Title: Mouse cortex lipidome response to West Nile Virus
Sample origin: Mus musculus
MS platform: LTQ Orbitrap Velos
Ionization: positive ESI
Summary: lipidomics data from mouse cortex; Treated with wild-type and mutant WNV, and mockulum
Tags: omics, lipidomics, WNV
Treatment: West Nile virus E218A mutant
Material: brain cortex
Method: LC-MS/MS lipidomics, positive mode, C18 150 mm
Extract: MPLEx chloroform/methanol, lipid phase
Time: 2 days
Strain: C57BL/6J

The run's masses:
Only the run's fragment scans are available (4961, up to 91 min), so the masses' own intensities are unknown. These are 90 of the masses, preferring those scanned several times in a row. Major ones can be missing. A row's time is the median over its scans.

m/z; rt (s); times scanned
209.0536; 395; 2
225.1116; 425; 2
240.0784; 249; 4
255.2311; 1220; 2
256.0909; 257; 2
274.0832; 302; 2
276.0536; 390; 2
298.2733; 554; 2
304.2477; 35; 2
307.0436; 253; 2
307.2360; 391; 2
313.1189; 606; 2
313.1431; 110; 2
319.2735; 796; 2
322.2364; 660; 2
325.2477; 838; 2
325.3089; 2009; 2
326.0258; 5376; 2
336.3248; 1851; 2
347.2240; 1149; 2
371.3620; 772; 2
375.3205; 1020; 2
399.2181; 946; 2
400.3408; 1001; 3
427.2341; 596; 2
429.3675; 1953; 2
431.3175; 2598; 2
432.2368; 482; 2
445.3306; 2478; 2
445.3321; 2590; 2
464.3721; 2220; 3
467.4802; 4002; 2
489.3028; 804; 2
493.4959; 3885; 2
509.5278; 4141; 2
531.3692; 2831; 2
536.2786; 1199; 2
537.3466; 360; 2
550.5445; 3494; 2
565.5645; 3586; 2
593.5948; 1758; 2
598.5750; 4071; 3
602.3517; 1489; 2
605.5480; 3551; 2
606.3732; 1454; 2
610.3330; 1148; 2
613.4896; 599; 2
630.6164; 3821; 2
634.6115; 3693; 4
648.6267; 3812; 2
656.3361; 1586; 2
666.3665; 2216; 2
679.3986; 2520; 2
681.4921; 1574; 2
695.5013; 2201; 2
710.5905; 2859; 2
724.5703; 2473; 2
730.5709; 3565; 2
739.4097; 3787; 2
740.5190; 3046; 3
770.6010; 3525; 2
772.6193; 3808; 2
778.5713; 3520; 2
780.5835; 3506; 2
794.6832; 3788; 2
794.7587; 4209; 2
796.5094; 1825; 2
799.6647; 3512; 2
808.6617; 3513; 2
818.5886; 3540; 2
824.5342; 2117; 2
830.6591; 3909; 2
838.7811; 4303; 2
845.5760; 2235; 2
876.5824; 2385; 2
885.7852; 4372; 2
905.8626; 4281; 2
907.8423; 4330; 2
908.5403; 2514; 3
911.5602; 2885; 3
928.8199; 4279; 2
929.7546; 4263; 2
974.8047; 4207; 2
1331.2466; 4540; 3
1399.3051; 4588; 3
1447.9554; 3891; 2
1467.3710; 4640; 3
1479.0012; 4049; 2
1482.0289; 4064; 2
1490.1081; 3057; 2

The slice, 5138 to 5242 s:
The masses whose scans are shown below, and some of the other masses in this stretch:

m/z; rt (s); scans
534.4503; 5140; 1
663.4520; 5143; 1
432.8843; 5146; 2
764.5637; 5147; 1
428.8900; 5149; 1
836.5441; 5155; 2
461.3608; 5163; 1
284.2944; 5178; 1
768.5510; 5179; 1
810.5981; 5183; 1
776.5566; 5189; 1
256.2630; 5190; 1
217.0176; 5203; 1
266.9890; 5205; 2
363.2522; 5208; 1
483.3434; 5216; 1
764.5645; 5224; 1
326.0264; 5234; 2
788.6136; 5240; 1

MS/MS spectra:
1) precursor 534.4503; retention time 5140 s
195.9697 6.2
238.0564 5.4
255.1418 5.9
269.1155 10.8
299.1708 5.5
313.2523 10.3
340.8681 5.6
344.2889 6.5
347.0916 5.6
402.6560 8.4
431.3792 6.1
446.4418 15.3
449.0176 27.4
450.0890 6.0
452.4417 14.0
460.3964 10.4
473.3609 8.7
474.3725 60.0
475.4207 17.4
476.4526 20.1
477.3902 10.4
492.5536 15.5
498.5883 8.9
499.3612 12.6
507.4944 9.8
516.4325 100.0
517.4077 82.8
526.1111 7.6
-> Ion formula probably C33H60NO4+.

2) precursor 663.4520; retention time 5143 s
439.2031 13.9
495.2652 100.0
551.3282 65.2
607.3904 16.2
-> [M+H]+ of C42H63O4P, probably Tris(2,4-di-tert-butylphenyl)phosphate, CC(C)(C)c1ccc(OP(=O)(Oc2ccc(C(C)(C)C)cc2C(C)(C)C)Oc2ccc(C(C)(C)C)cc2C(C)(C)C)c(C(C)(C)C)c1. (p = 0.80). Likely class: Organic phosphoric acids and derivatives.
Ranked candidates for C42H63O4P [M+H]+:
  Tris(2,4-di-tert-butylphenyl)phosphate, CC(C)(C)c1ccc(OP(=O)(Oc2ccc(C(C)(C)C)cc2C(C)(C)C)Oc2ccc(C(C)(C)C)cc2C(C)(C)C)c(C(C)(C)C)c1: 0.80
  tris(3,5-ditert-butylphenyl) phosphate, CC(C)(C)c1cc(OP(=O)(Oc2cc(C(C)(C)C)cc(C(C)(C)C)c2)Oc2cc(C(C)(C)C)cc(C(C)(C)C)c2)cc(C(C)(C)C)c1: 0.04
  none of these: 0.16
Peak assignments:
  607.3904 C38H56O4P+ loss of C4H8
  551.3282 C34H48O4P+ loss of C8H16
  495.2652 C30H40O4P+ loss of C12H24
  439.2031 C26H32O4P+

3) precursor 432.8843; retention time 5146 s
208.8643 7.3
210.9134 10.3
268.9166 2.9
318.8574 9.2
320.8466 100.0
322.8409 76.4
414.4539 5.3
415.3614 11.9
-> Likely inorganic or metal-containing ion. (p = 0.80)

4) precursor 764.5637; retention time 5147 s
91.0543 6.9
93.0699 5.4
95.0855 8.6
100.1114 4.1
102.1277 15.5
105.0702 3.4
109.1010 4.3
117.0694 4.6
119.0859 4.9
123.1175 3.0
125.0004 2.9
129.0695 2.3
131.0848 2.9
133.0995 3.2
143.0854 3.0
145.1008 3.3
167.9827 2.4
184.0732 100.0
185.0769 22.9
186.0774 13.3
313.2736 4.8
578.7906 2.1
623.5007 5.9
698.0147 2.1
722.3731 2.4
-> Small ions: 102.1277 C6H16N+, 95.0855 C7H11+, 93.0699 C7H9+, 91.0543 C7H7+.

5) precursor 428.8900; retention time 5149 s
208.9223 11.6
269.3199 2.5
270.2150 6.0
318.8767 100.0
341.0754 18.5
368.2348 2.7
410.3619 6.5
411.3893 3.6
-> [M+H]+ of C9H15Cl6O4P, probably Tris(1,3-dichloro-2-propyl) phosphate, O=P(OC(CCl)CCl)(OC(CCl)CCl)OC(CCl)CCl. (p = 0.75). Likely class: Organic phosphoric acids and derivatives. A better scan would help confirm this.
Ranked candidates for C9H15Cl6O4P [M+H]+:
  Tris(1,3-dichloro-2-propyl) phosphate, O=P(OC(CCl)CCl)(OC(CCl)CCl)OC(CCl)CCl: 0.75
  none of these: 0.25

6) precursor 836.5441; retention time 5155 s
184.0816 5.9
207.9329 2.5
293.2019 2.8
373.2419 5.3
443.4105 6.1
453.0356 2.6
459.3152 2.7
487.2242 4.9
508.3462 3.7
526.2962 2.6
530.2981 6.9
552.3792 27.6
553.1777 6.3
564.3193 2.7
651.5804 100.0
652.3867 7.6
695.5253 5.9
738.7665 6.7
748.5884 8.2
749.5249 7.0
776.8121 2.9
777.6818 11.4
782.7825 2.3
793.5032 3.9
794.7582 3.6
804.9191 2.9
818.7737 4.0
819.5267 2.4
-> Ion formula probably C46H79NO10P+. A better scan would help confirm this.

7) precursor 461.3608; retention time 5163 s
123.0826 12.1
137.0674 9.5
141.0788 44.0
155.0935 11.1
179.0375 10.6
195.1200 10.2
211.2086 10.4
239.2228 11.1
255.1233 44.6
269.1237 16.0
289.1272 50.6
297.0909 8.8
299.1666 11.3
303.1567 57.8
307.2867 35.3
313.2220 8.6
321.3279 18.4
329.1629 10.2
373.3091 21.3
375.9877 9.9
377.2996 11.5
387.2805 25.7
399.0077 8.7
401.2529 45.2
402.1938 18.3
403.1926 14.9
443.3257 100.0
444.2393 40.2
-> Ion formula probably C29H49O4+. A better scan would help confirm this. Some main peaks are unassigned, so the spectrum may be mixed.

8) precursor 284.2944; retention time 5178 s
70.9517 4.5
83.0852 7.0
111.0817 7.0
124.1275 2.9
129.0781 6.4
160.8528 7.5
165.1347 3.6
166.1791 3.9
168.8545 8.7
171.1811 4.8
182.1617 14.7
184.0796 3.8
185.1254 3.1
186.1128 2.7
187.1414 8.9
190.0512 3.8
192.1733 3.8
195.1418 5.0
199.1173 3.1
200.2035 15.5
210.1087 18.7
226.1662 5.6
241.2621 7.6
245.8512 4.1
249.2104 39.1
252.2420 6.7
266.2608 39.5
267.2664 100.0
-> Ion formula probably C18H38NO+.

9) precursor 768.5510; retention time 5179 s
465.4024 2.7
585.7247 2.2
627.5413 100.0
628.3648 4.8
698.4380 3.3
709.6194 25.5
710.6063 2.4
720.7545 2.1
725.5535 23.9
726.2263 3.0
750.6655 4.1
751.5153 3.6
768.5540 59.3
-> Ion formula probably C43H79NO8P+.

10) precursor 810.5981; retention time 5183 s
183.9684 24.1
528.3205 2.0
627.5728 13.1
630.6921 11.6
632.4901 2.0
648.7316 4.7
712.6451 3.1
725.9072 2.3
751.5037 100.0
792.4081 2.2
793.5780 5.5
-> Ion formula probably C46H85NO8P+. Some main peaks are unassigned, so the spectrum may be mixed.

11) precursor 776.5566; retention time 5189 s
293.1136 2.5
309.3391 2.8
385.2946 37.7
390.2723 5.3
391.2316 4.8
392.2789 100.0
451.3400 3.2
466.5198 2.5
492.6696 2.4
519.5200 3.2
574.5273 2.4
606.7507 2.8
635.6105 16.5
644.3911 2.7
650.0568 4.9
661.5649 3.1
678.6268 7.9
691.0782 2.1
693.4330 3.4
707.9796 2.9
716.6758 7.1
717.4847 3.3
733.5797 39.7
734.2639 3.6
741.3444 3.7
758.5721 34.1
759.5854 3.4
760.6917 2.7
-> Ion formula probably C45H79NO7P+.

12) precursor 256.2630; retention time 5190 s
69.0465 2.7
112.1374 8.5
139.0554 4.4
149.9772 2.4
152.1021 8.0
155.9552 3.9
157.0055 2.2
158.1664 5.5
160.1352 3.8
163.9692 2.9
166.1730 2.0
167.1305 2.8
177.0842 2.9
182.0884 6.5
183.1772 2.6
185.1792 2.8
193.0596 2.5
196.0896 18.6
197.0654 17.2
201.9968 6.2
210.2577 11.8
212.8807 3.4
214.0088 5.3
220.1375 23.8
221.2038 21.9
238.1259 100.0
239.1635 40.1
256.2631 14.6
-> Ion formula probably C16H34NO+. A better scan would help confirm this. Some main peaks are unassigned, so the spectrum may be mixed.

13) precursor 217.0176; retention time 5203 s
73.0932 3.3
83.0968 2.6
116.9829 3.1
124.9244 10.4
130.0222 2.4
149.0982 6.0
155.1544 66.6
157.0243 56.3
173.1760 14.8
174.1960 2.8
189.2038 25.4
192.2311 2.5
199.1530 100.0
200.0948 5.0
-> No confident match or formula.

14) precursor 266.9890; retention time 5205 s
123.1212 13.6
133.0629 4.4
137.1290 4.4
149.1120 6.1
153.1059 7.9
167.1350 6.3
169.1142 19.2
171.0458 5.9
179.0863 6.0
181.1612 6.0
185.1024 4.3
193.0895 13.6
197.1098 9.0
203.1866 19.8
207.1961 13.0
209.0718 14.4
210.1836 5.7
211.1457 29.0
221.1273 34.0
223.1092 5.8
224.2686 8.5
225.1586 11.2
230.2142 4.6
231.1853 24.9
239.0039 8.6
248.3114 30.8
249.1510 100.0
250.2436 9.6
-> Likely inorganic or metal-containing ion. A better scan would help confirm this. (p = 0.78)

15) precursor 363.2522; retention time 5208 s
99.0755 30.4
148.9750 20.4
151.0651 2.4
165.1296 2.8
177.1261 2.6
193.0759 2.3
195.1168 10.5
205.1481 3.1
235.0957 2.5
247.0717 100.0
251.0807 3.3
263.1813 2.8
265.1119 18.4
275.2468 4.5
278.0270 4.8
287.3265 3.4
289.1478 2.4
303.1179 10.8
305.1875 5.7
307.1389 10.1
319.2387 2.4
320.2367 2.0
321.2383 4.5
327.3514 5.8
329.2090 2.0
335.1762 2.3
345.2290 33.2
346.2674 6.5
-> Ion formula C22H35O4+; adduct and structure open. A better scan would help confirm this. Some main peaks are unassigned, so the spectrum may be mixed.

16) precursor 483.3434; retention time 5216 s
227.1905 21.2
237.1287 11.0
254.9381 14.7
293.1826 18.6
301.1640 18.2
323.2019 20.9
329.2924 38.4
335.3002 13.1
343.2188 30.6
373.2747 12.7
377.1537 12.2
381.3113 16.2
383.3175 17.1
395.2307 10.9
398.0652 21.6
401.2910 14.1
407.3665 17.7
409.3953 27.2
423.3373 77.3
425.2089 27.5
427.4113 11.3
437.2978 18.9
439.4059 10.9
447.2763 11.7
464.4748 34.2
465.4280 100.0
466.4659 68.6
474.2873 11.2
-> Ion formula probably C29H48NaO4+. This ion alone may not settle the call.

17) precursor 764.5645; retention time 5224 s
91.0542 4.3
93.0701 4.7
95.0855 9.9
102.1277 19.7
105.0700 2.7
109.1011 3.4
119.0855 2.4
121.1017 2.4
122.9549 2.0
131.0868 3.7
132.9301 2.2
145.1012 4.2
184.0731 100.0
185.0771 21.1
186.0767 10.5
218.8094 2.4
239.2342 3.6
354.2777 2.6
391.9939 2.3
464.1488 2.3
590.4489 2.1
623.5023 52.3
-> Small ions: 102.1277 C6H16N+, 95.0855 C7H11+.

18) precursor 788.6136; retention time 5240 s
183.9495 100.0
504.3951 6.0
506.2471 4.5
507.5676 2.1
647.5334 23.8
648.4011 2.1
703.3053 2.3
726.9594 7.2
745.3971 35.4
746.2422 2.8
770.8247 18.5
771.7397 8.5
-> Ion formula probably C44H87NO8P+.

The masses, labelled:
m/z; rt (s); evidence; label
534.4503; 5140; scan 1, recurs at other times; tentatively C33H60NO4+ (perhaps background, or a peak's tail)
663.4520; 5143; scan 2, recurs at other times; likely Tris(2,4-di-tert-butylphenyl)phosphate, C42H63O4P [M+H]+, usually a lab contaminant (perhaps background, or a peak's tail)
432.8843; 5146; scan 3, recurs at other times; probably an inorganic or metal-containing ion (perhaps background, or a peak's tail)
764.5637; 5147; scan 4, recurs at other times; unknown (perhaps background, or a peak's tail)
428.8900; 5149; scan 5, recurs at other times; likely Tris(1,3-dichloro-2-propyl) phosphate, C9H15Cl6O4P [M+H]+, usually a lab contaminant (perhaps background, or a peak's tail)
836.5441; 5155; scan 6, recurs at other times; tentatively C46H79NO10P+ (perhaps background, or a peak's tail)
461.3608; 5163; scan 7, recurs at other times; tentatively C29H49O4+ (the spectrum may be mixed) (perhaps background, or a peak's tail)
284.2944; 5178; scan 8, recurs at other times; tentatively C18H38NO+ (perhaps background, or a peak's tail)
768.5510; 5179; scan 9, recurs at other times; tentatively C43H79NO8P+ (perhaps background, or a peak's tail)
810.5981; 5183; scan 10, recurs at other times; tentatively C46H85NO8P+ (the spectrum may be mixed) (perhaps background, or a peak's tail)
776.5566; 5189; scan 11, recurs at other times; tentatively C45H79NO7P+ (perhaps background, or a peak's tail)
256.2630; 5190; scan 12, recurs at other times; tentatively C16H34NO+ (the spectrum may be mixed) (perhaps background, or a peak's tail)
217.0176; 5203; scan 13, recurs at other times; unknown (perhaps background, or a peak's tail)
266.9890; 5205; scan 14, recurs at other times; probably an inorganic or metal-containing ion (perhaps background, or a peak's tail)
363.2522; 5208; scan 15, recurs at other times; probably C22H35O4+ (the spectrum may be mixed) (perhaps background, or a peak's tail)
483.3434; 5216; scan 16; tentatively C29H48NaO4+
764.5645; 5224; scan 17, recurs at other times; unknown (perhaps background, or a peak's tail)
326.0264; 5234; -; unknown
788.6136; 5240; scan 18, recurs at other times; tentatively C44H87NO8P+ (perhaps background, or a peak's tail)